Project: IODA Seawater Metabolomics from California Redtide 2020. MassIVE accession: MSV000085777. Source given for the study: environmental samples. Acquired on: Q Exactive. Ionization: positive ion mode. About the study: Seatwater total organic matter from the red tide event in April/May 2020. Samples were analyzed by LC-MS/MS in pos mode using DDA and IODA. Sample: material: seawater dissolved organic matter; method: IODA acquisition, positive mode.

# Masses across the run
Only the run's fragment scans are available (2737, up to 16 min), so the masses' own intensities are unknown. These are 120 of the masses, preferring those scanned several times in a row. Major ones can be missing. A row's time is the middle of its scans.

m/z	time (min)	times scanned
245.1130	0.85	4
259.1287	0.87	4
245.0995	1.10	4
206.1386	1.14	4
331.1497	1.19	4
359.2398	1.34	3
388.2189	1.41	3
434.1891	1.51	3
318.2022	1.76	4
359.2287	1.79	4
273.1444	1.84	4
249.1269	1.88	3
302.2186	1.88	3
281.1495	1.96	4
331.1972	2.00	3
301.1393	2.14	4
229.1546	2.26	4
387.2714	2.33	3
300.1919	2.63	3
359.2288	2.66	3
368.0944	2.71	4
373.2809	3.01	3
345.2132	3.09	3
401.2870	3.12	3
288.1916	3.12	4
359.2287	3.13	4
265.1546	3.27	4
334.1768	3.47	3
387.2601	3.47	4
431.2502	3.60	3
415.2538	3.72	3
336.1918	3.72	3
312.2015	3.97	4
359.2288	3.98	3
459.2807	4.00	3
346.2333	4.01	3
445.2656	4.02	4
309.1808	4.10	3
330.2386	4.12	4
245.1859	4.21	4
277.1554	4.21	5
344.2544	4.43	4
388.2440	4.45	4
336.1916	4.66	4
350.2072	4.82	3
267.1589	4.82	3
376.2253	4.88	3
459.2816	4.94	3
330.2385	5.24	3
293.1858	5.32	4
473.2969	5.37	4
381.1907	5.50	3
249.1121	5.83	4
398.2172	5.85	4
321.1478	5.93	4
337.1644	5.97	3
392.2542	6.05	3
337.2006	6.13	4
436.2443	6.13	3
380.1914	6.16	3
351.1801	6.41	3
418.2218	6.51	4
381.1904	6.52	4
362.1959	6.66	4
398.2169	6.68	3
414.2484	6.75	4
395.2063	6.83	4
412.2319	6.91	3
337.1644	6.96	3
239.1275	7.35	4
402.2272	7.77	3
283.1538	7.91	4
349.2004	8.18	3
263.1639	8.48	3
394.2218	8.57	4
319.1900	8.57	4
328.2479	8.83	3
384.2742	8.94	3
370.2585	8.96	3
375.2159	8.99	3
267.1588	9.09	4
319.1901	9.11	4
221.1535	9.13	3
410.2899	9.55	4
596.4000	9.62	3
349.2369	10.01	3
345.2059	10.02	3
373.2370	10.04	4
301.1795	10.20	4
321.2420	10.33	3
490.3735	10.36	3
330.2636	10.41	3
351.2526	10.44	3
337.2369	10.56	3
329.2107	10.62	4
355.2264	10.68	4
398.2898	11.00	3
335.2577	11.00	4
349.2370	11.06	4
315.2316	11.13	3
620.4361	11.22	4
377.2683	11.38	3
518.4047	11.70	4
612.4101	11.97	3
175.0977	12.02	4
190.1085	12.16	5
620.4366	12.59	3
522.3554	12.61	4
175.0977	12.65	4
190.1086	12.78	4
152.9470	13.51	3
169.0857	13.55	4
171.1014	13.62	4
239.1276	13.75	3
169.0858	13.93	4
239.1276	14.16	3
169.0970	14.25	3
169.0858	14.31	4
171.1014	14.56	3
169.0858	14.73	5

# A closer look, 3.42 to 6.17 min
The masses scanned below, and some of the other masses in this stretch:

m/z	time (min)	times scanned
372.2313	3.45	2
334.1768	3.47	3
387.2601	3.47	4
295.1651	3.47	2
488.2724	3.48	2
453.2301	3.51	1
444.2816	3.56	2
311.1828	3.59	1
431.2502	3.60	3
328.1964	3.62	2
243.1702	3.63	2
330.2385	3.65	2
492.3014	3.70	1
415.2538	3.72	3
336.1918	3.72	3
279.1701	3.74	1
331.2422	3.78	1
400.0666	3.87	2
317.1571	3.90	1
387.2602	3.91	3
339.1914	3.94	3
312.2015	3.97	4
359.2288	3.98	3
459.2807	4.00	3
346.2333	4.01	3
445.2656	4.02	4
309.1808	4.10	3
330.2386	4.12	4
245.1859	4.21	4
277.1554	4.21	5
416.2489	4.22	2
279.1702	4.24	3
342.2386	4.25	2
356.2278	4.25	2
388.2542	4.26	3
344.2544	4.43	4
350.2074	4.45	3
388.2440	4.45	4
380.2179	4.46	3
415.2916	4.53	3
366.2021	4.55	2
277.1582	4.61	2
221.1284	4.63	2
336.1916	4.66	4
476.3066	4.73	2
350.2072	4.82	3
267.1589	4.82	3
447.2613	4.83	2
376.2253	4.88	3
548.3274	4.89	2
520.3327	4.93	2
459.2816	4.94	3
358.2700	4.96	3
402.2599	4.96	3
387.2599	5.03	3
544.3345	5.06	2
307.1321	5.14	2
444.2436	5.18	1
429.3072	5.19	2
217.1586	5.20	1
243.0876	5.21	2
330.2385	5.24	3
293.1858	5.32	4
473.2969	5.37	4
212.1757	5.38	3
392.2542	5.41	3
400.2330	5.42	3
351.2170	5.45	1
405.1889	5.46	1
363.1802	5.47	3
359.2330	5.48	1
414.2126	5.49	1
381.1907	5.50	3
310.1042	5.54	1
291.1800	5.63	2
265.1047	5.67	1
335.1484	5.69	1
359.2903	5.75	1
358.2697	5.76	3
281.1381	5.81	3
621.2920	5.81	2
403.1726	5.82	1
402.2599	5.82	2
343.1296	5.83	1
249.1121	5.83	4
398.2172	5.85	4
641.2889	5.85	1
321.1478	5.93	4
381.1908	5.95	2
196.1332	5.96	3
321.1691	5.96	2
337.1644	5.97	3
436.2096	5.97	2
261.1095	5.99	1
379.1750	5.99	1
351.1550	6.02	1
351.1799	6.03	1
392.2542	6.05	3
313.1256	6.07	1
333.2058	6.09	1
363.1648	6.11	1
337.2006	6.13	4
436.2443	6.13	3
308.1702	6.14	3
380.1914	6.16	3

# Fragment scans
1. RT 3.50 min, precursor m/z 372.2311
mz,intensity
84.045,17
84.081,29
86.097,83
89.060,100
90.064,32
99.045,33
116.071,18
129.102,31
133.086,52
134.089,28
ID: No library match. No confident formula. Low-mass fragments fit 129.102 C6H13N2O+, 116.071 C5H10NO2+, 99.045 C5H7O2+, 89.060 C4H9O2+. Often a marker: 89.060 (polyethylene glycol unit); isomers are possible.

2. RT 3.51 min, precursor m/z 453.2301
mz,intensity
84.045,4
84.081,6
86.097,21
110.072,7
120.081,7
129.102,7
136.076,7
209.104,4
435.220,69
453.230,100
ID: Ion C19H34N4NaO7+, likely [M+Na]+ of C19H34N4O7; structure open. Another ion of the same compound would help confirm this. (p = 0.71).
Peak assignments: m/z 84.045 C4H6NO+; m/z 84.081 C5H10N+; m/z 86.097 C5H12N+; m/z 110.072 C5H8N3+; m/z 120.081 C8H10N+; m/z 129.102 C6H13N2O+; m/z 136.076 C8H10NO+; m/z 209.104 C9H13N4O2+; m/z 435.220 C19H32N4NaO6+ (loss of H2O); m/z 453.230 C19H34N4NaO7+ (precursor)

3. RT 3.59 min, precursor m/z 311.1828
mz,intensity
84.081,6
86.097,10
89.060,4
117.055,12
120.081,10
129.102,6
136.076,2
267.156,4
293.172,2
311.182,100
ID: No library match. Candidate ion formulas, none certain: C13H23N6O3+, score 0.57. Assuming C13H23N6O3+: peaks explained: 293.172 C13H21N6O2+, 267.156 C11H19N6O2+, 136.076 C8H10NO+, 129.102 C6H13N2O+, 120.081 C8H10N+, 117.055 C5H9O3+, 86.097 C5H12N+, 84.081 C5H10N+. Mass differences fit H2O to 293.172.

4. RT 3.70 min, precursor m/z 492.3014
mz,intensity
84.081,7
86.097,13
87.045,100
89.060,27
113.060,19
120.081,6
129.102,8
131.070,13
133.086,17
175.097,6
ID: [M+NH4]+ of C20H42O12; a weak lead is OCCOCCOCCOCCOCCOOCCOCCOCCOCCOCCO or something close to it. (p = 0.52).
Possible structures for C20H42O12 [M+NH4]+ (probability): OCCOCCOCCOCCOCCOOCCOCCOCCOCCOCCO, p=20%; none of these, p=80%
Peak assignments: m/z 87.045 C4H7O2+; m/z 89.060 C4H9O2+; m/z 113.060 C6H9O2+; m/z 131.070 C6H11O3+; m/z 175.097 C8H15O4+

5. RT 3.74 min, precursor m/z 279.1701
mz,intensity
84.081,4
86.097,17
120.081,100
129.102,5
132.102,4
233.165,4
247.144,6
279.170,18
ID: C15H22N2O3, seen as [M+H]+. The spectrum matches H-Phe-Leu-OH, C(C)(C)CC(NC(=O)C(N)Cc1ccccc1)C(=O)O (MSI level 2). Alternative with the same formula: Phenylalanylisoleucine (CCC(C)C(NC(=O)C(N)Cc1ccccc1)C(=O)O).
Peak assignments: m/z 84.081 C5H10N+; m/z 86.097 C5H12N+; m/z 120.081 C8H10N+; m/z 129.102 C6H13N2O+; m/z 132.102 C6H14NO2+; m/z 233.165 C14H21N2O+ (loss of CH2O2); m/z 279.170 C15H23N2O3+ (precursor)

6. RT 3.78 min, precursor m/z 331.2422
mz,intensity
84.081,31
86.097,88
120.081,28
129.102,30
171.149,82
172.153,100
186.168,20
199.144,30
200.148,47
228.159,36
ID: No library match. No confident formula. Low-mass fragments fit 171.149 C9H19N2O+, 129.102 C6H13N2O+, 120.081 C8H10N+, 86.097 C5H12N+, 84.081 C5H10N+. Often a marker: 120.081 (phenylalanine immonium), 86.097 (leucine or isoleucine immonium), 84.081 (lysine or pipecolate immonium); isomers are possible.

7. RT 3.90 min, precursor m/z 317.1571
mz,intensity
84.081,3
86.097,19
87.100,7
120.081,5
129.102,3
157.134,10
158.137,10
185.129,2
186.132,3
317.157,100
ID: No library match. No confident formula. Low-mass fragments fit 157.134 C8H17N2O+, 129.102 C6H13N2O+, 120.081 C8H10N+, 86.097 C5H12N+, 84.081 C5H10N+. Often a marker: 120.081 (phenylalanine immonium), 86.097 (leucine or isoleucine immonium), 84.081 (lysine or pipecolate immonium); isomers are possible.

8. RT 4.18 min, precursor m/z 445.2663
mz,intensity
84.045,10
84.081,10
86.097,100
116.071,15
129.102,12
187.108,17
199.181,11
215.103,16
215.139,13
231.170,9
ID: Ion formula probably C20H37N4O7+. This scan alone may not settle the call. (p = 0.69).
Peak assignments: m/z 84.045 C4H6NO+; m/z 84.081 C5H10N+; m/z 86.097 C5H12N+; m/z 116.071 C5H10NO2+; m/z 129.102 C6H13N2O+; m/z 187.108 C8H15N2O3+; m/z 199.181 C11H23N2O+; m/z 215.103 C9H15N2O4+; m/z 215.139 C10H19N2O3+; m/z 231.170 C11H23N2O3+

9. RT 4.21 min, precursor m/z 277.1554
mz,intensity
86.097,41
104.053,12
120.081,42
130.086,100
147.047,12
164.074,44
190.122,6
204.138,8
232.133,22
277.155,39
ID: Ion C15H21N2O3+, likely [M+H]+ of C15H20N2O3; structure open. (p = 0.81).
Peak assignments: m/z 86.097 C5H12N+; m/z 120.081 C8H10N+; m/z 130.086 C6H12NO2+; m/z 190.122 C12H16NO+ (loss of C3H5NO2); m/z 204.138 C13H18NO+ (loss of C2H3NO2); m/z 232.133 C14H18NO2+ (loss of CH3NO); m/z 277.155 C15H21N2O3+ (precursor)

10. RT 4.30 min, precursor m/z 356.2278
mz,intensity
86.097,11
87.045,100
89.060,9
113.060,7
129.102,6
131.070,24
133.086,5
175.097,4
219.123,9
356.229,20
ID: Ion C15H34NO8+, likely [M+NH4]+ of C15H30O8; structure open. (p = 0.79).
Peak assignments: m/z 87.045 C4H7O2+; m/z 89.060 C4H9O2+; m/z 113.060 C6H9O2+; m/z 131.070 C6H11O3+; m/z 175.097 C8H15O4+; m/z 356.229 C15H34NO8+ (precursor)

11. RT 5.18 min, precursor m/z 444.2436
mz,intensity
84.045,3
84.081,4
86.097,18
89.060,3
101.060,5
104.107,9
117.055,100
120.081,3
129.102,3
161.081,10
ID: Ion C18H38NO11+, likely [M+NH4]+ of C18H34O11; structure open. (p = 0.75). Class: Carboxylic acids and derivatives.
Possible structures for C18H34O11 [M+NH4]+ (probability): COC(=O)COCCOCCOCCOCCOCCOCCOCC(=O)OC, p=45%; O=C(O)CCOCCOCCOCCOCCOCCOCCOCCC(=O)O, p=16%; none of these, p=39%
Peak assignments: m/z 101.060 C5H9O2+; m/z 117.055 C5H9O3+; m/z 161.081 C7H13O4+

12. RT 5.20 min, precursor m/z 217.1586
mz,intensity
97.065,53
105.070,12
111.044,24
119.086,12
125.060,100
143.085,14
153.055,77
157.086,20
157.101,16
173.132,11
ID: Composition C15H21O+; not identified further. Much of the strong signal is not assigned to this ion.

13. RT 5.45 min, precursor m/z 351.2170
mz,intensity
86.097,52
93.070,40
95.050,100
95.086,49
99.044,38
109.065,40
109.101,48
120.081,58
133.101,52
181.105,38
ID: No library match. No confident formula. Low-mass fragments fit 120.081 C8H10N+, 109.101 C8H13+, 109.065 C7H9O+, 99.044 C5H7O2+, 95.086 C7H11+, 95.050 C6H7O+, 93.070 C7H9+, 86.097 C5H12N+. Often a marker: 120.081 (phenylalanine immonium), 86.097 (leucine or isoleucine immonium); isomers are possible.

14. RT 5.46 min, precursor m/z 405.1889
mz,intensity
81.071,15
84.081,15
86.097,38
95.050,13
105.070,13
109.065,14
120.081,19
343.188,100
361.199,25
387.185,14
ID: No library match. No confident formula. Mass differences fit CO2 to 361.199. Low-mass fragments fit 120.081 C8H10N+, 109.065 C7H9O+, 105.070 C8H9+, 95.050 C6H7O+, 86.097 C5H12N+. Often a marker: 120.081 (phenylalanine immonium), 86.097 (leucine or isoleucine immonium); isomers are possible.

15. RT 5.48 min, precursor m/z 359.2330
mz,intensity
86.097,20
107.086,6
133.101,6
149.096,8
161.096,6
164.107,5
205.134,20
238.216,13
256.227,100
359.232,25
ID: Ion formula probably C21H31N2O3+. This scan alone may not settle the call.

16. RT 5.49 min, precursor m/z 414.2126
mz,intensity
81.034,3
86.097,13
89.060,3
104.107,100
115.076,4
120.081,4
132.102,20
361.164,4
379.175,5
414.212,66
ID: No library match. Candidate ion formulas, none certain: C20H32NO8+, score 0.50. Low-mass fragments fit 132.102 C6H14NO2+, 104.107 C5H14NO+, 86.097 C5H12N+. Often a marker: 104.107 (choline); isomers are possible.

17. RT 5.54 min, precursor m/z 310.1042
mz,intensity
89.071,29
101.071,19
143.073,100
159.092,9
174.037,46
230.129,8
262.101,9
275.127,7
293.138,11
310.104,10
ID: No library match. Candidate ion formulas, none certain: C14H20N3OS2+, score 0.54. Top candidate: [M+H]+ of C14H19N3OS2. Assuming C14H20N3OS2+: fragments: 262.101 C13H16N3OS+, 230.129 C13H16N3O+, 174.037 C10H8NS+, 159.092 C10H11N2+, 101.071 C4H9N2O+, 89.071 C3H9N2O+.

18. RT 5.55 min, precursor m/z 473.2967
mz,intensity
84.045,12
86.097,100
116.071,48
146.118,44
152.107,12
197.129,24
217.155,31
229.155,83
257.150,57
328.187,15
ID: Ion C22H41N4O7+, likely [M+H]+ of C22H40N4O7; structure open. This scan alone may not settle the call. (p = 0.87).
Peak assignments: m/z 84.045 C4H6NO+; m/z 86.097 C5H12N+; m/z 116.071 C5H10NO2+; m/z 146.118 C7H16NO2+; m/z 152.107 C9H14NO+; m/z 197.129 C10H17N2O2+; m/z 217.155 C10H21N2O3+; m/z 229.155 C11H21N2O3+; m/z 257.150 C12H21N2O4+; m/z 328.187 C15H26N3O5+

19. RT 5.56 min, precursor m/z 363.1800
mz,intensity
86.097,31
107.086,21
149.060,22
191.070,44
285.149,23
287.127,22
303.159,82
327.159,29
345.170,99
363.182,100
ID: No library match. No confident formula. Mass differences fit H2O to 345.170, 2 H2O to 327.159, C2H4O2 to 303.159. Low-mass fragments fit 107.086 C8H11+, 86.097 C5H12N+. Often a marker: 86.097 (leucine or isoleucine immonium); isomers are possible.

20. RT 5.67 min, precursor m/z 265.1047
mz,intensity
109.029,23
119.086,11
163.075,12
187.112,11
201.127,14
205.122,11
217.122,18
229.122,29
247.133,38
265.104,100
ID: Ion formula probably C12H18NaO5+. Another ion of the same compound would help confirm this. (p = 0.89).
Peak assignments: m/z 109.029 C6H5O2+; m/z 119.086 C9H11+; m/z 163.075 C10H11O2+; m/z 265.104 C12H18NaO5+ (precursor)

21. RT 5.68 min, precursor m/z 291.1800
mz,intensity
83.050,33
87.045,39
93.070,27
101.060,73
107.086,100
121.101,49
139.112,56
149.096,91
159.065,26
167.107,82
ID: Ion C14H27O6+, likely [M+H]+ of C14H26O6; structure open. (p = 0.87).
Peak assignments: m/z 83.050 C5H7O+; m/z 87.045 C4H7O2+; m/z 93.070 C7H9+; m/z 101.060 C5H9O2+; m/z 107.086 C8H11+; m/z 139.112 C9H15O+; m/z 149.096 C10H13O+; m/z 159.065 C7H11O4+

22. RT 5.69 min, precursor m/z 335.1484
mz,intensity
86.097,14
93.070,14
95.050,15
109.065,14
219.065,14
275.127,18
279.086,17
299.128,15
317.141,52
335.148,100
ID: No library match. No confident formula. Mass differences fit 2 H2O to 299.128, C4H8 to 279.086, C2H4O2 to 275.127. Low-mass fragments fit 109.065 C7H9O+, 95.050 C6H7O+, 93.070 C7H9+, 86.097 C5H12N+. Often a marker: 86.097 (leucine or isoleucine immonium); isomers are possible.

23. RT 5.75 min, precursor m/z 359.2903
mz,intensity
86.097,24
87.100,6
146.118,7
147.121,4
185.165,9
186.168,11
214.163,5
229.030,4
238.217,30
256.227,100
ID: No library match. Candidate ion formulas, none certain: C19H39N2O4+, score 0.60. Top candidate: [M+H]+ of C19H38N2O4. Assuming C19H39N2O4+: assigned product ions: 256.227 C15H30NO2+, 238.217 C15H28NO+, 185.165 C10H21N2O+, 146.118 C7H16NO2+, 86.097 C5H12N+.

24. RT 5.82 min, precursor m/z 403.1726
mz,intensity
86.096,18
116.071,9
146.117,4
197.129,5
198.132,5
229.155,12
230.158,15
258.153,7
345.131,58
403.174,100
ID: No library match. Candidate ion formulas, none certain: C18H31N2O4S2+, score 0.11. Low-mass fragments fit 146.117 C7H16NO2+, 116.071 C5H10NO2+, 86.096 C5H12N+. Often a marker: 86.096 (leucine or isoleucine immonium); isomers are possible.

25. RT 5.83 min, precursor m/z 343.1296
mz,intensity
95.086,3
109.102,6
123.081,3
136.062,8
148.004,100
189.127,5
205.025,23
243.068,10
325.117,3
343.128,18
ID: Ion formula probably C13H24N2NaO5S+. (p = 0.59).
Possible structures for C13H24N2O5S [M+Na]+ (probability): CCCCCCC=CC(=O)NCC(=O)NCCS(=O)(=O)O (in silico), p=11%; none of these, p=89%
Peak assignments: m/z 109.102 C8H13+; m/z 205.025 C4H10N2NaO4S+; m/z 243.068 C11H15O4S+; m/z 343.128 C13H24N2NaO5S+ (precursor)

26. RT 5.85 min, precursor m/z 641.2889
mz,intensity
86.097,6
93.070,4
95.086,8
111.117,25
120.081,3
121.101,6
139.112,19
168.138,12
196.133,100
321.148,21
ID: Ion formula probably C26H49N4O10S2+. (p = 0.61).
Possible structures for C13H24N2O5S [2M+H]+ (probability): CCCCCCC=CC(=O)NCC(=O)NCCS(=O)(=O)O (in silico), p=12%; none of these, p=88%
Peak assignments: m/z 86.097 C5H12N+; m/z 95.086 C7H11+; m/z 111.117 C8H15+; m/z 139.112 C9H15O+; m/z 168.138 C10H18NO+; m/z 196.133 C11H18NO2+

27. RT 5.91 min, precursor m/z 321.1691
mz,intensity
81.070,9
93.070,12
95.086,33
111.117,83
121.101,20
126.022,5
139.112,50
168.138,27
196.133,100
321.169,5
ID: Composition C18H25O5+; not identified further. (p = 0.97).
Peak assignments: m/z 81.070 C6H9+; m/z 93.070 C7H9+; m/z 95.086 C7H11+; m/z 111.117 C8H15+; m/z 139.112 C9H15O+; m/z 321.169 C18H25O5+ (precursor)

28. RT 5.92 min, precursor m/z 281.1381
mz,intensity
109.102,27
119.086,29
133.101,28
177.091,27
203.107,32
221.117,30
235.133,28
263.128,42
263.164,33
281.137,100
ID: Ion C15H21O5+, likely [M+H]+ of C15H20O5; structure open. (p = 0.89).
Peak assignments: m/z 109.102 C8H13+; m/z 119.086 C9H11+; m/z 177.091 C11H13O2+; m/z 203.107 C13H15O2+ (loss of C2H6O3); m/z 221.117 C13H17O3+ (loss of C2H4O2); m/z 235.133 C14H19O3+ (loss of CH2O2); m/z 263.128 C15H19O4+ (loss of H2O); m/z 281.137 C15H21O5+ (precursor)

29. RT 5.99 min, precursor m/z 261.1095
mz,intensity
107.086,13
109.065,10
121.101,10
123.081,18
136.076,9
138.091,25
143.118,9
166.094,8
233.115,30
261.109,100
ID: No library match. Candidate ion formulas, none certain: C11H13N6O2+, score 0.16. Mass differences fit CO to 233.115. Low-mass fragments fit 143.118 C7H15N2O+, 138.091 C8H12NO+, 136.076 C8H10NO+, 109.065 C7H9O+, 107.086 C8H11+. Often a marker: 136.076 (tyrosine immonium); isomers are possible.

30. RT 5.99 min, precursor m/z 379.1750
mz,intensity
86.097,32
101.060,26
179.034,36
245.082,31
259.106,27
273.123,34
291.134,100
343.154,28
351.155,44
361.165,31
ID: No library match. No confident formula. Mass differences fit H2O to 361.165, 2 H2O to 343.154. Low-mass fragments fit 101.060 C5H9O2+, 86.097 C5H12N+. Often a marker: 86.097 (leucine or isoleucine immonium); isomers are possible.

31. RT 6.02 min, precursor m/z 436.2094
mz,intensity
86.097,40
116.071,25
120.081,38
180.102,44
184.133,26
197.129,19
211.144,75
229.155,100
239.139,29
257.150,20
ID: Ion formula probably C20H35ClNO7+. Another ion of the same compound would help confirm this.

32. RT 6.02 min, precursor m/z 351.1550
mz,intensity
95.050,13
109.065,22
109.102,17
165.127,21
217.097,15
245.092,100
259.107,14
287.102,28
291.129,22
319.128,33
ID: Ion formula probably C17H23N2O6+. (p = 0.60).
Possible structures for C17H22N2O6 [M+H]+ (probability): COC(=O)C1C(C)NC(C)C(C(=O)OC)C1c1cccc([N+](=O)[O-])c1, p=18%; NC1C2C(CC(=O)O)OCC=C3CN4CCC1(C(=O)C(=O)O)C4CC32, p=4%; none of these, p=78%
Peak assignments: m/z 95.050 C6H7O+; m/z 109.065 C7H9O+; m/z 109.102 C8H13+; m/z 165.127 C11H17O+; m/z 217.097 C12H13N2O2+; m/z 245.092 C13H13N2O3+; m/z 259.107 C14H15N2O3+ (loss of C3H8O3); m/z 287.102 C15H15N2O4+; m/z 319.128 C16H19N2O5+ (loss of CH4O)

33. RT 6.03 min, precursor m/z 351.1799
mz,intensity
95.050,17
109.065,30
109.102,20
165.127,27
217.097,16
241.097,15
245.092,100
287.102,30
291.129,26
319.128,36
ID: Ion C19H27O6+, likely [M+H]+ of C19H26O6; structure open. Much of the strong signal is not assigned to this ion.

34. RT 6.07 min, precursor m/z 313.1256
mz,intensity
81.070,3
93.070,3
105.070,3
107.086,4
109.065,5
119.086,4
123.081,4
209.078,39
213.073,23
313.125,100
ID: Ion C13H22NaO7+, likely [M+Na]+ of C13H22O7; structure open. (p = 0.86).
Possible structures for C13H22O7 [M+Na]+ (probability): COC(=O)CC(C)OC(=O)CC(C)OC(=O)CC(C)O, p=10%; none of these, p=90%
Peak assignments: m/z 81.070 C6H9+; m/z 93.070 C7H9+; m/z 105.070 C8H9+; m/z 107.086 C8H11+; m/z 109.065 C7H9O+; m/z 119.086 C9H11+; m/z 209.078 C9H14NaO4+; m/z 213.073 C8H14NaO5+; m/z 313.125 C13H22NaO7+ (precursor)

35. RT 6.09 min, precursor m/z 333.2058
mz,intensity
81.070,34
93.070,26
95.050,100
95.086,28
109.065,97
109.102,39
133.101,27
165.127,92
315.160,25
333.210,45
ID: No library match. No confident formula. Low-mass fragments fit 165.127 C11H17O+, 109.102 C8H13+, 109.065 C7H9O+, 95.086 C7H11+, 95.050 C6H7O+, 93.070 C7H9+, 81.070 C6H9+.

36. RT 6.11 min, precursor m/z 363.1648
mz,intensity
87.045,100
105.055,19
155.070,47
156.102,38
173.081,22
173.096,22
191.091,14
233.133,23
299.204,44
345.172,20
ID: Likely CC(O)CC(=O)OC(C)CC(=O)OC(C)CC(=O)OC(C)CC(=O)O (C16H26O9, [M+H]+). (p = 0.70). Class: Carboxylic acids and derivatives.
Possible structures for C16H26O9 [M+H]+ (probability): CC(O)CC(=O)OC(C)CC(=O)OC(C)CC(=O)OC(C)CC(=O)O, p=70%; none of these, p=30%
Peak assignments: m/z 87.045 C4H7O2+; m/z 105.055 C4H9O3+; m/z 155.070 C8H11O3+; m/z 173.081 C8H13O4+; m/z 173.096 C12H13O+; m/z 191.091 C8H15O5+

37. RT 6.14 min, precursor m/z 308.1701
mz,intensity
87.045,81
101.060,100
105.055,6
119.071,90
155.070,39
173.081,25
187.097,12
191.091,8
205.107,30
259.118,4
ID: Comes out with scan 34, and together they fit one molecule, C13H22O7, as [M+Na]+ there and [M+NH4]+ here. Tentatively COC(=O)CC(C)OC(=O)CC(C)OC(=O)CC(C)O (C13H22O7, [M+NH4]+). (p = 0.51). Class: Carboxylic acids and derivatives.
Possible structures for C13H22O7 [M+NH4]+ (probability): COC(=O)CC(C)OC(=O)CC(C)OC(=O)CC(C)O, p=51%; none of these, p=49%
Peak assignments: m/z 87.045 C4H7O2+; m/z 101.060 C5H9O2+; m/z 105.055 C4H9O3+; m/z 119.071 C5H11O3+; m/z 155.070 C8H11O3+; m/z 173.081 C8H13O4+; m/z 187.097 C9H15O4+; m/z 191.091 C8H15O5+; m/z 205.107 C9H17O5+

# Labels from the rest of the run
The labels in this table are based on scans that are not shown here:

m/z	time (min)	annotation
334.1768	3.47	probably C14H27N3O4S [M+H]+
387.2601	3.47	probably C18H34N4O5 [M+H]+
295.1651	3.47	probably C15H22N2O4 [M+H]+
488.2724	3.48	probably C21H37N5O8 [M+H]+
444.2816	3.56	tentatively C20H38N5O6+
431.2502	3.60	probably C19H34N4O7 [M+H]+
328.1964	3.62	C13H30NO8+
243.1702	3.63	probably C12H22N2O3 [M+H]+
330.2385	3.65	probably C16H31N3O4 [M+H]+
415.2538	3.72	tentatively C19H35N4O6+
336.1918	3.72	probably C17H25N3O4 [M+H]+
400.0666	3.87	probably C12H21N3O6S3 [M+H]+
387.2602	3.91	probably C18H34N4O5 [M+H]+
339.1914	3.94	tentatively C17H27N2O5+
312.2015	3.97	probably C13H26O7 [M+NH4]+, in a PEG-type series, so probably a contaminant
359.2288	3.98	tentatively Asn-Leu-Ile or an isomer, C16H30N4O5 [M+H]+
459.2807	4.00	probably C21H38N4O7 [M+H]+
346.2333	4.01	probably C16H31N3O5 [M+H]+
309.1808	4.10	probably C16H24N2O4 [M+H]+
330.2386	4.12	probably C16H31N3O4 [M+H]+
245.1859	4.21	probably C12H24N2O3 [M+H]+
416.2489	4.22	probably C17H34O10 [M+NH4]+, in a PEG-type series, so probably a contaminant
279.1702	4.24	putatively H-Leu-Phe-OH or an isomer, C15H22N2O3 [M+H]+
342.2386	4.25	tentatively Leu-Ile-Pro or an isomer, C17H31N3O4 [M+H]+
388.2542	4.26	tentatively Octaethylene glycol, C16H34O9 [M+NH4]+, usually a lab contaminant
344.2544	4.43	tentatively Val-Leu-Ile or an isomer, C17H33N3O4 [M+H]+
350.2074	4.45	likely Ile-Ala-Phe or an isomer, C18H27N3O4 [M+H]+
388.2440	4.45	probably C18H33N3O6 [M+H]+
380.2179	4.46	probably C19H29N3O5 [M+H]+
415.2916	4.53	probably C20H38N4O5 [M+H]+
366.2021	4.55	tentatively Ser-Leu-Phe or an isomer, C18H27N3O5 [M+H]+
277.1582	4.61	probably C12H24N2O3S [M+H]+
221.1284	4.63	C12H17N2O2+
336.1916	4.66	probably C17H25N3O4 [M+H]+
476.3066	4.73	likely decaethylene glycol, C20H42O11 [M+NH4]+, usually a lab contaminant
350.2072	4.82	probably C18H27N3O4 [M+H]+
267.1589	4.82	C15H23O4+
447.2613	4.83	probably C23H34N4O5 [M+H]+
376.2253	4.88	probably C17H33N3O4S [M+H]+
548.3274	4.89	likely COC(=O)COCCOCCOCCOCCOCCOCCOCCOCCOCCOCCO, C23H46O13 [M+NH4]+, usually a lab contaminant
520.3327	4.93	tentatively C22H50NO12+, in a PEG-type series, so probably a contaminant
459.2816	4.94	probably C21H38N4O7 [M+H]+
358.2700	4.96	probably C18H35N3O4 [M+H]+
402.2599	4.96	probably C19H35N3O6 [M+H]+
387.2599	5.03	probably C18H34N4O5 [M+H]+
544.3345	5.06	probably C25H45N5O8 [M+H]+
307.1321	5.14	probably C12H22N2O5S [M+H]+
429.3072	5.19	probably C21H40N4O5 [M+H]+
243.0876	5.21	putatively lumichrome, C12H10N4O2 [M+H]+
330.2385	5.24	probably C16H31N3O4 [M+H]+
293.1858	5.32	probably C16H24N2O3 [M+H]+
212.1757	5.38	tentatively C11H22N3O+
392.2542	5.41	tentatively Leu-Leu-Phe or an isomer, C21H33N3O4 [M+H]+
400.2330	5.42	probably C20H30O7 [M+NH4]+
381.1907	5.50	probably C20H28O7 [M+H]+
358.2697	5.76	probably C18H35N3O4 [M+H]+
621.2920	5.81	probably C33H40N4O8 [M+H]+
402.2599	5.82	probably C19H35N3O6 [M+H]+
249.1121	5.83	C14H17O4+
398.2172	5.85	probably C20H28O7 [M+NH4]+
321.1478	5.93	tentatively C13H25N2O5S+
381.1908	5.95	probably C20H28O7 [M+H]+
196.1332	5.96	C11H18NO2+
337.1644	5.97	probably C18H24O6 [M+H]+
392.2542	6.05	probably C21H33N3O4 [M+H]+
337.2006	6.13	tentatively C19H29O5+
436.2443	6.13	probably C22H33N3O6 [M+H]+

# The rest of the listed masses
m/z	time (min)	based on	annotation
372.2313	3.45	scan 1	unassigned
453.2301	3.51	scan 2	probably C19H34N4O7 [M+Na]+
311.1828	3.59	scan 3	unassigned
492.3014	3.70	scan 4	tentatively OCCOCCOCCOCCOCCOOCCOCCOCCOCCOCCO or an isomer, C20H42O12 [M+NH4]+, usually a lab contaminant
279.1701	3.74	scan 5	putatively H-Phe-Leu-OH or an isomer, C15H22N2O3 [M+H]+
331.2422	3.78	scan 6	unassigned
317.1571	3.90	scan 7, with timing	probably [M+Na]+ of the molecule that gives 312.2015 (C13H26O7), in a PEG-type series, so probably a contaminant
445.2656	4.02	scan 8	tentatively C20H37N4O7+
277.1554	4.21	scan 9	probably C15H20N2O3 [M+H]+
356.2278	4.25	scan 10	probably C15H30O8 [M+NH4]+, in a PEG-type series, so probably a contaminant
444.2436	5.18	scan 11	probably C18H34O11 [M+NH4]+
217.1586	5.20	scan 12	probably C15H21O+ (the spectrum may be mixed)
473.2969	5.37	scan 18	probably C22H40N4O7 [M+H]+
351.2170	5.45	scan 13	unassigned
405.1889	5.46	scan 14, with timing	probably [M+Na]+ of the molecule that gives 400.2330 (C20H30O7)
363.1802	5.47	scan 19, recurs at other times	unassigned (perhaps background, or a peak's tail)
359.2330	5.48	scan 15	tentatively C21H31N2O3+
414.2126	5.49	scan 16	unassigned
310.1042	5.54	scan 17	unassigned
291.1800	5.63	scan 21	probably C14H26O6 [M+H]+
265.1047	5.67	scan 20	tentatively C12H18NaO5+
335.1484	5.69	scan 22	unassigned
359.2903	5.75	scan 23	unassigned
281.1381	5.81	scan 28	probably C15H20O5 [M+H]+
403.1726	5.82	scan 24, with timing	probably [M+Na]+ of the molecule that gives 398.2172 (C20H28O7)
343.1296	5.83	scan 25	tentatively C13H24N2NaO5S+
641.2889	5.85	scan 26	tentatively C26H49N4O10S2+
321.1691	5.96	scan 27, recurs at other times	C18H25O5+ (perhaps background, or a peak's tail)
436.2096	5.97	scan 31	tentatively C20H35ClNO7+
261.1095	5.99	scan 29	unassigned
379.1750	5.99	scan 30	unassigned
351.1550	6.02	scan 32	tentatively C17H23N2O6+
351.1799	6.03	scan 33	probably C19H26O6 [M+H]+ (the spectrum may be mixed)
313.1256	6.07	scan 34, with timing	probably [M+Na]+ of the molecule that gives 308.1702 (tentatively COC(=O)CC(C)OC(=O)CC(C)OC(=O)CC(C)O)
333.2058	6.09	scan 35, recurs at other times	unassigned (perhaps background, or a peak's tail)
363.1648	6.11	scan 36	likely CC(O)CC(=O)OC(C)CC(=O)OC(C)CC(=O)OC(C)CC(=O)O, C16H26O9 [M+H]+
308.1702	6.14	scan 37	tentatively COC(=O)CC(C)OC(=O)CC(C)OC(=O)CC(C)O, C13H22O7 [M+NH4]+
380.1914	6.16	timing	probably [M+NH4]+ of the molecule that gives 363.1648 (C16H26O9)

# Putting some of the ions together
- At 3.97 min, 2 masses probably come from one molecule, C13H26O7, in a PEG-type series, so probably a contaminant: 312.2015 [M+NH4]+ and 317.1571 [M+Na]+.
- At 5.42 min, 2 masses probably come from one molecule, C20H30O7: 400.2330 [M+NH4]+ and 405.1889 [M+Na]+.
- At 5.85 min, 2 masses probably come from one molecule, C20H28O7: 398.2172 [M+NH4]+ and 403.1726 [M+Na]+.
- At 6.11 min, 2 masses probably come from one molecule, likely CC(O)CC(=O)OC(C)CC(=O)OC(C)CC(=O)OC(C)CC(=O)O (C16H26O9): 363.1648 [M+H]+ and 380.1914 [M+NH4]+.
- At 6.14 min, 2 masses probably come from one molecule, tentatively COC(=O)CC(C)OC(=O)CC(C)OC(=O)CC(C)O (C13H22O7): 308.1702 [M+NH4]+ and 313.1256 [M+Na]+.